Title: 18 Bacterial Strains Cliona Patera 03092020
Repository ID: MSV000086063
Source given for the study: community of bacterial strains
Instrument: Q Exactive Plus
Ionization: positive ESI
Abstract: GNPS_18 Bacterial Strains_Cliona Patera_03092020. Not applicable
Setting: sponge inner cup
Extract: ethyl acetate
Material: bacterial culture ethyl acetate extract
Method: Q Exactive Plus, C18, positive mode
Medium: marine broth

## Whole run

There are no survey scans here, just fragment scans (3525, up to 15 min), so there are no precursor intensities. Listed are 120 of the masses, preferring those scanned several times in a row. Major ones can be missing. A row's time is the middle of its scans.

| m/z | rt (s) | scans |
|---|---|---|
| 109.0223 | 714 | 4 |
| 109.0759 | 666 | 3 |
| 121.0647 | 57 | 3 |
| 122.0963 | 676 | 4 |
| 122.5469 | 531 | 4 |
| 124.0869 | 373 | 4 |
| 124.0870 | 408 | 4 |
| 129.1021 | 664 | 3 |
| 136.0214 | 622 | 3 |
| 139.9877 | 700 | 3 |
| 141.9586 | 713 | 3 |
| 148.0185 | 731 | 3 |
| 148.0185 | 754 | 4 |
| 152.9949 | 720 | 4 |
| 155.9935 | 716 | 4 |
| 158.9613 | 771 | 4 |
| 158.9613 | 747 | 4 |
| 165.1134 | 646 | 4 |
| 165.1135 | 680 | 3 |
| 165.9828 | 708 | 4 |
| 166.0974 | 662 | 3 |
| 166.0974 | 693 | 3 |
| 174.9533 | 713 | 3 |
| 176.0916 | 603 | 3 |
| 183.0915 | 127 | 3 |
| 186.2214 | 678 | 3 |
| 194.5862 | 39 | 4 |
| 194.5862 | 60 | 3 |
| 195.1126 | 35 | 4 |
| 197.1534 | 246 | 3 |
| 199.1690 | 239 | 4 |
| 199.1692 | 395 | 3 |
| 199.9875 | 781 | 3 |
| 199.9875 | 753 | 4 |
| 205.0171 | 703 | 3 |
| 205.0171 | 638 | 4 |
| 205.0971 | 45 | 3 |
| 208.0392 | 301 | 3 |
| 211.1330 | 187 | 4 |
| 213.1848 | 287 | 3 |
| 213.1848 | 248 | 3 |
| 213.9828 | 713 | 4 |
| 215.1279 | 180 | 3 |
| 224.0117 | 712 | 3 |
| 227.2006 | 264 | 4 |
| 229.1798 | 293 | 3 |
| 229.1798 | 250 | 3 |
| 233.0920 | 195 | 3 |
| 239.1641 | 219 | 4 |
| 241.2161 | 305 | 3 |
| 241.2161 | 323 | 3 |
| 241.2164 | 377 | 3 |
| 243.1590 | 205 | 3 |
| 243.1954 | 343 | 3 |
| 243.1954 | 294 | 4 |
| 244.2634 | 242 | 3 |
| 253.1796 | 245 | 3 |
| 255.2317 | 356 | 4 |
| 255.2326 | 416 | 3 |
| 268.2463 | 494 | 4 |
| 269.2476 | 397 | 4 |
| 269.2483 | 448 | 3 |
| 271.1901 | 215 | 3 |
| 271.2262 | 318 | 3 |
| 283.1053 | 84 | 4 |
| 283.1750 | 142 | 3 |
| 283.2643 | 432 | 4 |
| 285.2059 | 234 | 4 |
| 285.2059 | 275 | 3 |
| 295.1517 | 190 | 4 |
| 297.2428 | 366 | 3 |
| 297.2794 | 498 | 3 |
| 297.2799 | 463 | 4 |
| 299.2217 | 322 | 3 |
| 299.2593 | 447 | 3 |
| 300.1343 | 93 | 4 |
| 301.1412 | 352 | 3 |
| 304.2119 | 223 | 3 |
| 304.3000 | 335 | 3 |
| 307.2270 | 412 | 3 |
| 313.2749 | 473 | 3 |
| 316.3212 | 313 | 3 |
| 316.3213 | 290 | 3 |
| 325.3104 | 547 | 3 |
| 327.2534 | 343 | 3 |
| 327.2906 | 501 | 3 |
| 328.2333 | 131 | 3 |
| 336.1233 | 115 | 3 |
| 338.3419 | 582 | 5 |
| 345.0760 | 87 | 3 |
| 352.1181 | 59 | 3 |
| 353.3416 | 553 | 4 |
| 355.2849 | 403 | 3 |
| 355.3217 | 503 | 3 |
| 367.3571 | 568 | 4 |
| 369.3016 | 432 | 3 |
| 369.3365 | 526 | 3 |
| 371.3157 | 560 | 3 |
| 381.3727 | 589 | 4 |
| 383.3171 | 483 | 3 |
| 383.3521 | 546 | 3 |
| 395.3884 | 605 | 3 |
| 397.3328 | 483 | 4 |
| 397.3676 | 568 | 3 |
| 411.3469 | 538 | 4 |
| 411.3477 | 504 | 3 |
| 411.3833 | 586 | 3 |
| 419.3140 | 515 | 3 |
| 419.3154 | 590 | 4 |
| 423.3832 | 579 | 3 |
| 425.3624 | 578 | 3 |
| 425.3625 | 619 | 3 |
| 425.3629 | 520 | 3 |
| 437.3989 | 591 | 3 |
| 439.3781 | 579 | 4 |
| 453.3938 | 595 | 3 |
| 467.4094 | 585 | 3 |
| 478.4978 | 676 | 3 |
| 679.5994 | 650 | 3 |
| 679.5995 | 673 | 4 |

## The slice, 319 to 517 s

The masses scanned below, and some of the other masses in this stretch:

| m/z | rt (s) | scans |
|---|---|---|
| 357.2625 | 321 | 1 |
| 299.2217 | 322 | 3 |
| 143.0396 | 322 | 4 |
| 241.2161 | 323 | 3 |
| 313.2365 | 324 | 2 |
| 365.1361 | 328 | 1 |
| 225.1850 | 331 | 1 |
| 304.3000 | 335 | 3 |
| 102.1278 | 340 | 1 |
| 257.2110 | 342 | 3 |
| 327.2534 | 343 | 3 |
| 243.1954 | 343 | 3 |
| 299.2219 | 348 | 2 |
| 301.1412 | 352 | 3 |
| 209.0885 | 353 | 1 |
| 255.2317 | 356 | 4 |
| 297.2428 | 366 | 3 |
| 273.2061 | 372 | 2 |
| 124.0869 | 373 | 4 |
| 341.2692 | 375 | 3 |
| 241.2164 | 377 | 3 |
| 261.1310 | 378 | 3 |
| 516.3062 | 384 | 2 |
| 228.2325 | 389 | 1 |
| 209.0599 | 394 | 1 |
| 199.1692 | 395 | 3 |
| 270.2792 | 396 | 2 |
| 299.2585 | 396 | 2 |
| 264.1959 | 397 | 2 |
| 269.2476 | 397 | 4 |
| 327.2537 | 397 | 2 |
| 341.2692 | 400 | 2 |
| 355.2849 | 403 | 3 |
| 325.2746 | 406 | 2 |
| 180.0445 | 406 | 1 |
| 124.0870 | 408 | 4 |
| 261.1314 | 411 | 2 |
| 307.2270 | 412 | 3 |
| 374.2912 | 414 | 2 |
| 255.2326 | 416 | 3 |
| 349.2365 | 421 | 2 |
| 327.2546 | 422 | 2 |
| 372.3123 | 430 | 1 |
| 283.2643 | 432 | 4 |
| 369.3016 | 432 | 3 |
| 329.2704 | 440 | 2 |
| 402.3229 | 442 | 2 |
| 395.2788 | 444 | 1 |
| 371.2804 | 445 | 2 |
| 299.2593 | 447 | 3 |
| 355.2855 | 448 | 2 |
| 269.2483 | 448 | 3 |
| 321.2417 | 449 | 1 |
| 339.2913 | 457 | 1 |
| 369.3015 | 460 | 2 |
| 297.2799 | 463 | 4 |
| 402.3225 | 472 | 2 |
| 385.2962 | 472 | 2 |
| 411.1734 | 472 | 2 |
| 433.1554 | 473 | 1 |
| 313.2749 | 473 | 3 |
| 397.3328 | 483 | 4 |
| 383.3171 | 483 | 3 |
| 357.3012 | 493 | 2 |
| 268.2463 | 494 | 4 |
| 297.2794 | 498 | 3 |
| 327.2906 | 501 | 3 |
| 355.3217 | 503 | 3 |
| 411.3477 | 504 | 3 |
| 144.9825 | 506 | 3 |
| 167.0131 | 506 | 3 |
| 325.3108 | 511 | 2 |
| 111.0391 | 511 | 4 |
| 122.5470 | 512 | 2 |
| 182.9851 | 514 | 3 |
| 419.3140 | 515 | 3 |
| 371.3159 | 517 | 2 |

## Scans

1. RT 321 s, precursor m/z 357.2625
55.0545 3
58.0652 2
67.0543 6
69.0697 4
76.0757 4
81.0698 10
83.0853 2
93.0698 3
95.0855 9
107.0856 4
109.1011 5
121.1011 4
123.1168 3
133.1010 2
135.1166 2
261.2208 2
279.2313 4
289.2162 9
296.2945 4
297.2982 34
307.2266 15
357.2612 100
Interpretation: Low-mass fragments fit 135.1166 C10H15+, 133.1010 C10H13+, 123.1168 C9H15+, 109.1011 C8H13+, 107.0856 C8H11+, 95.0855 C7H11+, 93.0698 C7H9+, 83.0853 C6H11+, 81.0698 C6H9+, 76.0757 C3H10NO+, 69.0697 C5H9+, 67.0543 C5H7+, 58.0652 C3H8N+, 55.0545 C4H7+.

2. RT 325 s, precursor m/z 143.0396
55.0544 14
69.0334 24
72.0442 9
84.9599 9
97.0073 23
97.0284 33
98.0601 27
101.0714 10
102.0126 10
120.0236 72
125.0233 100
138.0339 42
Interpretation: Low-mass fragments fit 98.0601 C5H8NO+, 72.0442 C3H6NO+, 69.0334 C4H5O+.

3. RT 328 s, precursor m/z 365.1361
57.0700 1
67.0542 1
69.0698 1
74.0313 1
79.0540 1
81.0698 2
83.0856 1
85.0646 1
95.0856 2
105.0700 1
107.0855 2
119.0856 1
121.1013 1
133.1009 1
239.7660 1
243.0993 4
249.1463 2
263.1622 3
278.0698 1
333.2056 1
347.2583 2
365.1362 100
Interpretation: Ion formula probably C20H22NaO5+.
Peaks:
- 57.0700 C4H9+
- 67.0542 C5H7+
- 69.0698 C5H9+
- 79.0540 C6H7+
- 81.0698 C6H9+
- 83.0856 C6H11+
- 85.0646 C5H9O+
- 95.0856 C7H11+
- 105.0700 C8H9+
- 107.0855 C8H11+
- 119.0856 C9H11+
- 133.1009 C10H13+
- 243.0993 C13H16NaO3+
- 365.1362 C20H22NaO5+ (precursor)

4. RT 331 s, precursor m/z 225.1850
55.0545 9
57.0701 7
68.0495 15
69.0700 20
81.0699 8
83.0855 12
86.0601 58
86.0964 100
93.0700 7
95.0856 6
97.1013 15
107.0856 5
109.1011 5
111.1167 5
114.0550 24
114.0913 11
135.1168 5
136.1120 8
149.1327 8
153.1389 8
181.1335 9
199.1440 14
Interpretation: Low-mass fragments fit 153.1389 C9H17N2+, 149.1327 C11H17+, 135.1168 C10H15+, 111.1167 C8H15+, 107.0856 C8H11+, 97.1013 C7H13+, 95.0856 C7H11+, 93.0700 C7H9+, 83.0855 C6H11+, 81.0699 C6H9+, 69.0700 C5H9+, 57.0701 C4H9+, 55.0545 C4H7+.

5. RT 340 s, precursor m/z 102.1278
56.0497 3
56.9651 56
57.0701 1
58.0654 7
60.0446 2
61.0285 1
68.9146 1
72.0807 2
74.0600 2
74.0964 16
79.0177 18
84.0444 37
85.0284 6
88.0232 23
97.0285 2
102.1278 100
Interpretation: Ion C6H16N+, likely [M+H]+ of C6H15N; structure open.

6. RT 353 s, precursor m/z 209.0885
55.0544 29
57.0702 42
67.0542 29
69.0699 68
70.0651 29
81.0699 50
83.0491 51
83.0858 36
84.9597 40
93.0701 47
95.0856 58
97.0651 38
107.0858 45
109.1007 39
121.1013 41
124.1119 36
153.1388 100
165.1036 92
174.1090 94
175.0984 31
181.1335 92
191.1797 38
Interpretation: Low-mass fragments fit 97.0651 C6H9O+, 83.0858 C6H11+, 83.0491 C5H7O+, 81.0699 C6H9+, 70.0651 C4H8N+, 69.0699 C5H9+, 67.0542 C5H7+, 57.0702 C4H9+, 55.0544 C4H7+. Possible markers: 70.0651 (proline immonium).

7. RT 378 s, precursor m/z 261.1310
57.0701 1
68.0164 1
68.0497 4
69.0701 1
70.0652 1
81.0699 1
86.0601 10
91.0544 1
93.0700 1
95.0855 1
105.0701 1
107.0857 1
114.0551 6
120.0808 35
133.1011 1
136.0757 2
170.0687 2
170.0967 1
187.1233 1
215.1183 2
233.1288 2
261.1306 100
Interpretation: Low-mass fragments fit 136.0757 C8H10NO+, 120.0808 C8H10N+, 114.0551 C5H8NO2+, 86.0601 C4H8NO+, 68.0497 C4H6N+. Possible markers: 120.0808 (phenylalanine immonium).

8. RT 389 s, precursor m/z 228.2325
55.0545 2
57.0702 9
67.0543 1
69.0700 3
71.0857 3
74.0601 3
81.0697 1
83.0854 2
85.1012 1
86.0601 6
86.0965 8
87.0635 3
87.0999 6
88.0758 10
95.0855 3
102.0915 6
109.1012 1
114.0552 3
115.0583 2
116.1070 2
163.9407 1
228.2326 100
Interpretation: [M+H]+ of C14H29NO; probably Tetradecanamide, CCCCCCCCCCCCCC(N)=O or a near isomer.
Peaks:
- 55.0545 C4H7+
- 57.0702 C4H9+
- 67.0543 C5H7+
- 69.0700 C5H9+
- 71.0857 C5H11+
- 74.0601 C3H8NO+
- 81.0697 C6H9+
- 83.0854 C6H11+
- 85.1012 C6H13+
- 86.0601 C4H8NO+
- 86.0965 C5H12N+
- 88.0758 C4H10NO+
- 95.0855 C7H11+
- 102.0915 C5H12NO+
- 109.1012 C8H13+
- 116.1070 C6H14NO+
- 228.2326 C14H30NO+ (precursor)
Candidates for C14H29NO [M+H]+, with the chance of each:
- Tetradecanamide, CCCCCCCCCCCCCC(N)=O 0.40
- none of these 0.60

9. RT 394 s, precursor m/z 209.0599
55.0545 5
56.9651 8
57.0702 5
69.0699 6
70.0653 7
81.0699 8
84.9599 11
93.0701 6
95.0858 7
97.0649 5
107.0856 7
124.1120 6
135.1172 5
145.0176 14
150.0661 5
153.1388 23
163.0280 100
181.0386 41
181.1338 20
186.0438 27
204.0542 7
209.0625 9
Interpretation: Low-mass fragments fit 70.0653 C4H8N+, 69.0699 C5H9+, 57.0702 C4H9+.

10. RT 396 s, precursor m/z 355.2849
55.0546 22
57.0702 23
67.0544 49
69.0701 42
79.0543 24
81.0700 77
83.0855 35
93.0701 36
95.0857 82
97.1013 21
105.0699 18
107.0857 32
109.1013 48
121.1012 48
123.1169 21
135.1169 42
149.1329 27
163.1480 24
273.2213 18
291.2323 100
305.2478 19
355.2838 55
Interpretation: Ion C21H39O4+, likely [M+H]+ of C21H38O4; structure open.
Peaks:
- 55.0546 C4H7+
- 57.0702 C4H9+
- 67.0544 C5H7+
- 69.0701 C5H9+
- 79.0543 C6H7+
- 81.0700 C6H9+
- 83.0855 C6H11+
- 93.0701 C7H9+
- 95.0857 C7H11+
- 97.1013 C7H13+
- 105.0699 C8H9+
- 107.0857 C8H11+
- 109.1013 C8H13+
- 123.1169 C9H15+
- 135.1169 C10H15+
- 149.1329 C11H17+
- 163.1480 C12H19+
- 273.2213 C19H29O+
- 291.2323 C19H31O2+
- 305.2478 C20H33O2+
- 355.2838 C21H39O4+ (precursor)

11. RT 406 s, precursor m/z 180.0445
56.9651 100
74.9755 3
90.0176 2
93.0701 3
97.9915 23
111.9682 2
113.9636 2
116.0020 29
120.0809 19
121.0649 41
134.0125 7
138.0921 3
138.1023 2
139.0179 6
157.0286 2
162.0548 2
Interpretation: Reads as calcium adduct ion (CaC6H10N3O+).

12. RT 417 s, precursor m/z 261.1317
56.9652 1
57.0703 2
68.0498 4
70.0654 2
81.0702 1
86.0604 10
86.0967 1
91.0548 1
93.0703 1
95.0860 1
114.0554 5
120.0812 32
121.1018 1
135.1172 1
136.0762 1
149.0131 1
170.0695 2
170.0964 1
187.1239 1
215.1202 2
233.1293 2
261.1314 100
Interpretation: Low-mass fragments fit 120.0812 C8H10N+, 114.0554 C5H8NO2+, 86.0604 C4H8NO+, 70.0654 C4H8N+, 68.0498 C4H6N+, 57.0703 C4H9+. Possible markers: 120.0812 (phenylalanine immonium).

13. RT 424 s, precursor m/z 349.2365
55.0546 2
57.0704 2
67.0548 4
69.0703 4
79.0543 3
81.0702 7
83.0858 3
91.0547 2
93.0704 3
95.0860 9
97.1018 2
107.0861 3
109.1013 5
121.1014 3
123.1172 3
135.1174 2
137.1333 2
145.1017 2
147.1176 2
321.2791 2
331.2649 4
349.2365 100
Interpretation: Ion C19H34NaO4+, likely [M+Na]+ of C19H34O4; structure open.
Peaks:
- 55.0546 C4H7+
- 57.0704 C4H9+
- 67.0548 C5H7+
- 69.0703 C5H9+
- 79.0543 C6H7+
- 81.0702 C6H9+
- 83.0858 C6H11+
- 91.0547 C7H7+
- 93.0704 C7H9+
- 95.0860 C7H11+
- 97.1018 C7H13+
- 107.0861 C8H11+
- 109.1013 C8H13+
- 123.1172 C9H15+
- 135.1174 C10H15+
- 137.1333 C10H17+
- 145.1017 C11H13+
- 147.1176 C11H15+
- 349.2365 C19H34NaO4+ (precursor)

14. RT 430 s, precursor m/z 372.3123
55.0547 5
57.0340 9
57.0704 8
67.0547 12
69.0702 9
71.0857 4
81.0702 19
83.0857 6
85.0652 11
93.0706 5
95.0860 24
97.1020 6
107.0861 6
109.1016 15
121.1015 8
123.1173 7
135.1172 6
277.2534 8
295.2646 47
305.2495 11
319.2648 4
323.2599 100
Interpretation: Ion C21H42NO4+, likely [M+NH4]+ of C21H38O4; structure open.
Peaks:
- 55.0547 C4H7+
- 57.0340 C3H5O+
- 57.0704 C4H9+
- 67.0547 C5H7+
- 69.0702 C5H9+
- 71.0857 C5H11+
- 81.0702 C6H9+
- 83.0857 C6H11+
- 85.0652 C5H9O+
- 93.0706 C7H9+
- 95.0860 C7H11+
- 97.1020 C7H13+
- 107.0861 C8H11+
- 109.1016 C8H13+
- 123.1173 C9H15+
- 135.1172 C10H15+
- 277.2534 C19H33O+
- 295.2646 C19H35O2+ loss of C2H7NO2
- 319.2648 C21H35O2+ loss of 2 H2O + NH3

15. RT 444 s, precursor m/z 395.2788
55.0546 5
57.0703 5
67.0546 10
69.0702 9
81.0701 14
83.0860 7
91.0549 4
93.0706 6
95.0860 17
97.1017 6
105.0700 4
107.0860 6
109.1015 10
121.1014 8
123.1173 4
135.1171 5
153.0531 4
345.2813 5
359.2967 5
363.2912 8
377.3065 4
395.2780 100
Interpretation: Ion formula probably C23H39O5+. Another ion of the same compound would help confirm this.
Peaks:
- 55.0546 C4H7+
- 57.0703 C4H9+
- 67.0546 C5H7+
- 69.0702 C5H9+
- 81.0701 C6H9+
- 83.0860 C6H11+
- 91.0549 C7H7+
- 93.0706 C7H9+
- 95.0860 C7H11+
- 97.1017 C7H13+
- 105.0700 C8H9+
- 107.0860 C8H11+
- 109.1015 C8H13+
- 123.1173 C9H15+
- 135.1171 C10H15+
- 395.2780 C23H39O5+ (precursor)

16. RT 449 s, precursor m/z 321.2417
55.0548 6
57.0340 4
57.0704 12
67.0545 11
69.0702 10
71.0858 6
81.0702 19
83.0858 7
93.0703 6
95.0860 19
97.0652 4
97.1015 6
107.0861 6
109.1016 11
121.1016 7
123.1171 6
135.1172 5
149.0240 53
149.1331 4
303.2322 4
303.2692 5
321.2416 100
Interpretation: Ion formula C20H33O3+; adduct and structure open.
Peaks:
- 55.0548 C4H7+
- 57.0340 C3H5O+
- 57.0704 C4H9+
- 67.0545 C5H7+
- 69.0702 C5H9+
- 71.0858 C5H11+
- 81.0702 C6H9+
- 83.0858 C6H11+
- 93.0703 C7H9+
- 95.0860 C7H11+
- 97.0652 C6H9O+
- 97.1015 C7H13+
- 107.0861 C8H11+
- 109.1016 C8H13+
- 123.1171 C9H15+
- 135.1172 C10H15+
- 149.1331 C11H17+
- 303.2322 C20H31O2+ loss of H2O
- 321.2416 C20H33O3+ (precursor)

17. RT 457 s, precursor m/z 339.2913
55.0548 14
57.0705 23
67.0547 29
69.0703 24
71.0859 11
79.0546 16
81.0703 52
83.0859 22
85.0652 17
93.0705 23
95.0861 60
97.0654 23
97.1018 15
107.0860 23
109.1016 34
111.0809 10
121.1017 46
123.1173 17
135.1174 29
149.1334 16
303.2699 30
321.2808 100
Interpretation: Ion formula C21H39O3+; adduct and structure open. Class: Fatty Acyls.
Peaks:
- 55.0548 C4H7+
- 57.0705 C4H9+
- 67.0547 C5H7+
- 69.0703 C5H9+
- 71.0859 C5H11+
- 79.0546 C6H7+
- 81.0703 C6H9+
- 83.0859 C6H11+
- 85.0652 C5H9O+
- 93.0705 C7H9+
- 95.0861 C7H11+
- 97.0654 C6H9O+
- 97.1018 C7H13+
- 107.0860 C8H11+
- 109.1016 C8H13+
- 111.0809 C7H11O+
- 123.1173 C9H15+
- 135.1174 C10H15+
- 149.1334 C11H17+
- 303.2699 C21H35O+ loss of 2 H2O

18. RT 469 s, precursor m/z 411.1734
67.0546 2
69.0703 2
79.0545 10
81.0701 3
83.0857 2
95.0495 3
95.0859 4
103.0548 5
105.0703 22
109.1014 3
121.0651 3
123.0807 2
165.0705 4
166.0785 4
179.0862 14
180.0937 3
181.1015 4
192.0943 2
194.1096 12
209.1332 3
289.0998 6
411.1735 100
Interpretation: Tentatively Trixylyl phosphate, Cc1cc(C)cc(OP(=O)(Oc2ccc(C)cc2C)Oc2cccc(C)c2C)c1 or a related isomer (C24H27O4P, [M+H]+). Class: Organic phosphoric acids and derivatives.
Peaks:
- 67.0546 C5H7+
- 69.0703 C5H9+
- 79.0545 C6H7+
- 81.0701 C6H9+
- 83.0857 C6H11+
- 95.0495 C6H7O+
- 95.0859 C7H11+
- 103.0548 C8H7+
- 105.0703 C8H9+
- 109.1014 C8H13+
- 121.0651 C8H9O+
- 123.0807 C8H11O+
- 165.0705 C13H9+
- 166.0785 C13H10+•
- 179.0862 C14H11+
- 180.0937 C14H12+•
- 181.1015 C14H13+
- 194.1096 C15H14+•
- 209.1332 C16H17+
- 289.0998 C16H18O3P+
- 411.1735 C24H28O4P+ (precursor)

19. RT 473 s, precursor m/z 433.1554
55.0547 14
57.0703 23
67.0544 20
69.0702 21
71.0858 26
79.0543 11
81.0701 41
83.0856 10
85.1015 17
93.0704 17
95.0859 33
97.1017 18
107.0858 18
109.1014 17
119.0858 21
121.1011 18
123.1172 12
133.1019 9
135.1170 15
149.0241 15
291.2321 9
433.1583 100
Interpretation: Appears at about the same time as scan 18, and together they fit one molecule, C24H27O4P, as [M+H]+ there and [M+Na]+ here. So this ion is probably C24H27NaO4P+.
Peaks:
- 55.0547 C4H7+
- 57.0703 C4H9+
- 67.0544 C5H7+
- 69.0702 C5H9+
- 71.0858 C5H11+
- 79.0543 C6H7+
- 81.0701 C6H9+
- 83.0856 C6H11+
- 85.1015 C6H13+
- 93.0704 C7H9+
- 95.0859 C7H11+
- 97.1017 C7H13+
- 107.0858 C8H11+
- 109.1014 C8H13+
- 119.0858 C9H11+
- 123.1172 C9H15+
- 133.1019 C10H13+
- 135.1170 C10H15+
- 433.1583 C24H27NaO4P+ (precursor)

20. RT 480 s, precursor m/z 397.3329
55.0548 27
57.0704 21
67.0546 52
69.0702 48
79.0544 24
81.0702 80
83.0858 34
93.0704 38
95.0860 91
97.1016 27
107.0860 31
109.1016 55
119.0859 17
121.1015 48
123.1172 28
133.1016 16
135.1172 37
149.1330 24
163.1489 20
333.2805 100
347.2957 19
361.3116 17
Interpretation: Ion C24H45O4+, likely [M+H]+ of C24H44O4; structure open. Class: Fatty Acyls.
Peaks:
- 55.0548 C4H7+
- 57.0704 C4H9+
- 67.0546 C5H7+
- 69.0702 C5H9+
- 79.0544 C6H7+
- 81.0702 C6H9+
- 83.0858 C6H11+
- 93.0704 C7H9+
- 95.0860 C7H11+
- 97.1016 C7H13+
- 107.0860 C8H11+
- 109.1016 C8H13+
- 119.0859 C9H11+
- 123.1172 C9H15+
- 133.1016 C10H13+
- 135.1172 C10H15+
- 149.1330 C11H17+
- 163.1489 C12H19+
- 333.2805 C22H37O2+
- 347.2957 C23H39O2+
- 361.3116 C24H41O2+ loss of 2 H2O
Candidates for C24H44O4 [M+H]+, with the chance of each:
- dimethyl (E)-docos-11-enedioate, COC(=O)CCCCCCCCCC=CCCCCCCCCCC(=O)OC 0.44
- none of these 0.56

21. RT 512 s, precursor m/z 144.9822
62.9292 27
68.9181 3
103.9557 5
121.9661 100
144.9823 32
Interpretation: Likely inorganic or metal-containing ion.

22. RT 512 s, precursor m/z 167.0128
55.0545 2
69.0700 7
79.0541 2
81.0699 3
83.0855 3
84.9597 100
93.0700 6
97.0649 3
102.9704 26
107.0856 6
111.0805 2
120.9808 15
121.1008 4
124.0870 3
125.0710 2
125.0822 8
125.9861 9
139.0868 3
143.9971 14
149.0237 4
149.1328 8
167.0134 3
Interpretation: Likely inorganic or metal-containing ion.

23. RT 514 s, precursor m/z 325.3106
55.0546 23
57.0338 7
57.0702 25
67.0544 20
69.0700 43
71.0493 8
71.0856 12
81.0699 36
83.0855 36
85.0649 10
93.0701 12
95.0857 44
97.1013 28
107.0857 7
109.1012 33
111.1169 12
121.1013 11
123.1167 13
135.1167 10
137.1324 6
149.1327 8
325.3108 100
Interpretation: Probably FA 21:1, C21H40O2, as [M+H]+.
Peaks:
- 55.0546 C4H7+
- 57.0338 C3H5O+
- 57.0702 C4H9+
- 67.0544 C5H7+
- 69.0700 C5H9+
- 71.0493 C4H7O+
- 71.0856 C5H11+
- 81.0699 C6H9+
- 83.0855 C6H11+
- 85.0649 C5H9O+
- 93.0701 C7H9+
- 95.0857 C7H11+
- 97.1013 C7H13+
- 107.0857 C8H11+
- 109.1012 C8H13+
- 111.1169 C8H15+
- 123.1167 C9H15+
- 135.1167 C10H15+
- 137.1324 C10H17+
- 149.1327 C11H17+
- 325.3108 C21H41O2+ (precursor)

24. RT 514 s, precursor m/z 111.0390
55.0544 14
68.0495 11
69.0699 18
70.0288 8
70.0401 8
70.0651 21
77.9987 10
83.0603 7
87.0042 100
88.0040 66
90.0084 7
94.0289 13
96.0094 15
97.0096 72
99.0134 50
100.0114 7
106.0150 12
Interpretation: Unknown.

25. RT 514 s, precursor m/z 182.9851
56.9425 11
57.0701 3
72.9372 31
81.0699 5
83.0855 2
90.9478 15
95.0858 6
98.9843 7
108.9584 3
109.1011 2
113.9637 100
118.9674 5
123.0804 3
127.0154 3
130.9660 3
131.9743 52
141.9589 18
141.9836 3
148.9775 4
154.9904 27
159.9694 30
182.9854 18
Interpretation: Likely inorganic or metal-containing ion.

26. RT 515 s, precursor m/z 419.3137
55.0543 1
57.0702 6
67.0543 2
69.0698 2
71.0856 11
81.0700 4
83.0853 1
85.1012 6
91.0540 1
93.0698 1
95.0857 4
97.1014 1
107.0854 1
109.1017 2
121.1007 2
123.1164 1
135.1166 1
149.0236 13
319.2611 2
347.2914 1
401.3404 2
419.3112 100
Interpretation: Ion C24H44NaO4+, likely [M+Na]+ of C24H44O4; structure open.
Peaks:
- 55.0543 C4H7+
- 57.0702 C4H9+
- 67.0543 C5H7+
- 69.0698 C5H9+
- 71.0856 C5H11+
- 81.0700 C6H9+
- 83.0853 C6H11+
- 85.1012 C6H13+
- 91.0540 C7H7+
- 93.0698 C7H9+
- 95.0857 C7H11+
- 97.1014 C7H13+
- 107.0854 C8H11+
- 109.1017 C8H13+
- 123.1164 C9H15+
- 135.1166 C10H15+
- 319.2611 C19H36NaO2+
- 347.2914 C21H40NaO2+ loss of C3H4O2
- 419.3112 C24H44NaO4+ (precursor)
Candidates for C24H44O4 [M+Na]+, with the chance of each:
- 1,14-dioxacyclohexacosane-2,15-dione, O=C1CCCCCCCCCCCOC(=O)CCCCCCCCCCCO1 0.24
- [(E)-20-acetyloxyicos-11-enyl] acetate, CC(=O)OCCCCCCCCC=CCCCCCCCCCCOC(C)=O 0.07
- CCCCCCCCCCCCCCCC(O)CC1CC2CC(CC(=O)O2)O1 0.04
- Rickiol E3, CC1CC(O)CC(O)CCCCCCCCCCCCCCCC=CC(=O)O1 0.03
- O=C1CCCCCCCCCCCCCCCCCCCCC(=O)OCCO1 (in silico) 0.03
- none of these 0.59

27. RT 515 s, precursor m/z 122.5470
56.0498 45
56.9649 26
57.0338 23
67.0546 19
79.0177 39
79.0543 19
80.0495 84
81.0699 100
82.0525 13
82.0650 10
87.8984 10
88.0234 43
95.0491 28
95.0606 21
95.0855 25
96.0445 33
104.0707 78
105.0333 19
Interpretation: Unassigned.

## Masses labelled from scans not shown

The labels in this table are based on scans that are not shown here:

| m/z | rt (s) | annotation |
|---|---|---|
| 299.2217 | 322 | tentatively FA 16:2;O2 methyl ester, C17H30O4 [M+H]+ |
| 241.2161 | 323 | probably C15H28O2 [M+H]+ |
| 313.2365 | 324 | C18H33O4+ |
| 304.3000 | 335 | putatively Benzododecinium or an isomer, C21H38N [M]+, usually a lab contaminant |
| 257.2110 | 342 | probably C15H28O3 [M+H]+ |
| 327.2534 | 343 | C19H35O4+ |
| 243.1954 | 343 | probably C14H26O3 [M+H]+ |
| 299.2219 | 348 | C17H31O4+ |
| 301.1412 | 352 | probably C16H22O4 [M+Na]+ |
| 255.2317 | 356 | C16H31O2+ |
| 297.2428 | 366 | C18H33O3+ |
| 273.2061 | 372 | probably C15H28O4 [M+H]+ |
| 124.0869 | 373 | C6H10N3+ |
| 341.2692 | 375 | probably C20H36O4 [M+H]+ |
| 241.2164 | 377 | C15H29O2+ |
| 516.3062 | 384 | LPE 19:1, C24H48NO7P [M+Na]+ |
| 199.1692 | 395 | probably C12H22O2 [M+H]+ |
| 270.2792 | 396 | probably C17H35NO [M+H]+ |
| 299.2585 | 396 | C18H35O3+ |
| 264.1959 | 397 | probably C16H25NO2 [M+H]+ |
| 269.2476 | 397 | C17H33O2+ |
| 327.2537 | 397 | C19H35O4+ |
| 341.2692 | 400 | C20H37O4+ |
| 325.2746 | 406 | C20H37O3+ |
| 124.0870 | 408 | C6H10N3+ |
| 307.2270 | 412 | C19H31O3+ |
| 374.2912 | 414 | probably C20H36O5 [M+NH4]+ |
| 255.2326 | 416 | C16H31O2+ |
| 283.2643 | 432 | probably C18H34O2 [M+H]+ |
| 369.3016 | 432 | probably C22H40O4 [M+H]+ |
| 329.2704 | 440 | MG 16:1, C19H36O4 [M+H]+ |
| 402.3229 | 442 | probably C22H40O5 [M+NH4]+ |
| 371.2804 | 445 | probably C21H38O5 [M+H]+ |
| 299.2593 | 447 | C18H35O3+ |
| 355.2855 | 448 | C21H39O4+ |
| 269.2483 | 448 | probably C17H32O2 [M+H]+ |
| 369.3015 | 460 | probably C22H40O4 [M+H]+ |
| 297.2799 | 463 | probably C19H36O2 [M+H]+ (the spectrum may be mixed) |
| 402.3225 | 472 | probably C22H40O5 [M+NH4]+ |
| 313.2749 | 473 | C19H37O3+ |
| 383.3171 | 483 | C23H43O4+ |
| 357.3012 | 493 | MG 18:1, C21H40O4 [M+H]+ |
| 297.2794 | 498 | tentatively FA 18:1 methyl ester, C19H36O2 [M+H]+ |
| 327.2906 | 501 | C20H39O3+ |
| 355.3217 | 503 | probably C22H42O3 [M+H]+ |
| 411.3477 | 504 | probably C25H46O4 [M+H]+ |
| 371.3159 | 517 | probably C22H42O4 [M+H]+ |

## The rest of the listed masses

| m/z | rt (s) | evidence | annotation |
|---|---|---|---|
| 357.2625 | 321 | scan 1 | unknown |
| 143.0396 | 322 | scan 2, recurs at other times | unknown (perhaps background, or a peak's tail) |
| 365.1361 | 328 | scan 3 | tentatively C20H22NaO5+ |
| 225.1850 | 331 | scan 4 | unknown |
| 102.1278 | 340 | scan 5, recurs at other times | probably C6H15N [M+H]+ (perhaps background, or a peak's tail) |
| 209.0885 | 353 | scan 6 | unknown |
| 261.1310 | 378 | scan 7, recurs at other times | unknown (perhaps background, or a peak's tail) |
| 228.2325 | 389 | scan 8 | likely Tetradecanamide or an isomer, C14H29NO [M+H]+, usually a lab contaminant |
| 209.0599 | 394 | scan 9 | unknown |
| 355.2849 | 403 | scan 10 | probably C21H38O4 [M+H]+ |
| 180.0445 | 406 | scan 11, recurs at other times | probably a calcium adduct ion (perhaps background, or a peak's tail) |
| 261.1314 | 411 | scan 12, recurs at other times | unknown (perhaps background, or a peak's tail) |
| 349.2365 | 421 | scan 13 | probably C19H34O4 [M+Na]+ |
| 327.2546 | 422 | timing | probably [M+H]+ of the molecule that gives 349.2365 (C19H34O4) |
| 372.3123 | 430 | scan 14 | probably C21H38O4 [M+NH4]+ |
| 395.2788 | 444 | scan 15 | tentatively C23H39O5+ |
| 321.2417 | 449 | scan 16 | C20H33O3+ |
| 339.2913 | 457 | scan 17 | C21H39O3+ |
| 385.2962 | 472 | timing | probably [M+H]+ of the molecule that gives 402.3225 (C22H40O5) |
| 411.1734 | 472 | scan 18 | tentatively Trixylyl phosphate or an isomer, C24H27O4P [M+H]+, usually a lab contaminant |
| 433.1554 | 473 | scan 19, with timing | probably [M+Na]+ of the molecule that gives 411.1734 (tentatively Trixylyl phosphate or an isomer), usually a lab contaminant |
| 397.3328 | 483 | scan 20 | probably C24H44O4 [M+H]+ |
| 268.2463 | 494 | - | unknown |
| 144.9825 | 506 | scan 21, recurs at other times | probably an inorganic or metal-containing ion (perhaps background, or a peak's tail) |
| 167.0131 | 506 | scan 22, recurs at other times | probably an inorganic or metal-containing ion (perhaps background, or a peak's tail) |
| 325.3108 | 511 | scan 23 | likely FA 21:1, C21H40O2 [M+H]+ |
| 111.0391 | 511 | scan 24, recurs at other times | unknown (perhaps background, or a peak's tail) |
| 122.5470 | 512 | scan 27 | unknown |
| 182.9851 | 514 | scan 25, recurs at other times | probably an inorganic or metal-containing ion (perhaps background, or a peak's tail) |
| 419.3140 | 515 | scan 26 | probably C24H44O4 [M+Na]+ |

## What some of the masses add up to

- At 421 s, 2 masses probably come from one molecule, C19H34O4: 349.2365 [M+Na]+ and 327.2546 [M+H]+.
- At 472 s, 2 masses probably come from one molecule, C22H40O5: 402.3225 [M+NH4]+ and 385.2962 [M+H]+.
- At 472 s, 2 masses probably come from one molecule, tentatively Trixylyl phosphate or an isomer (C24H27O4P), usually a lab contaminant: 411.1734 [M+H]+ and 433.1554 [M+Na]+.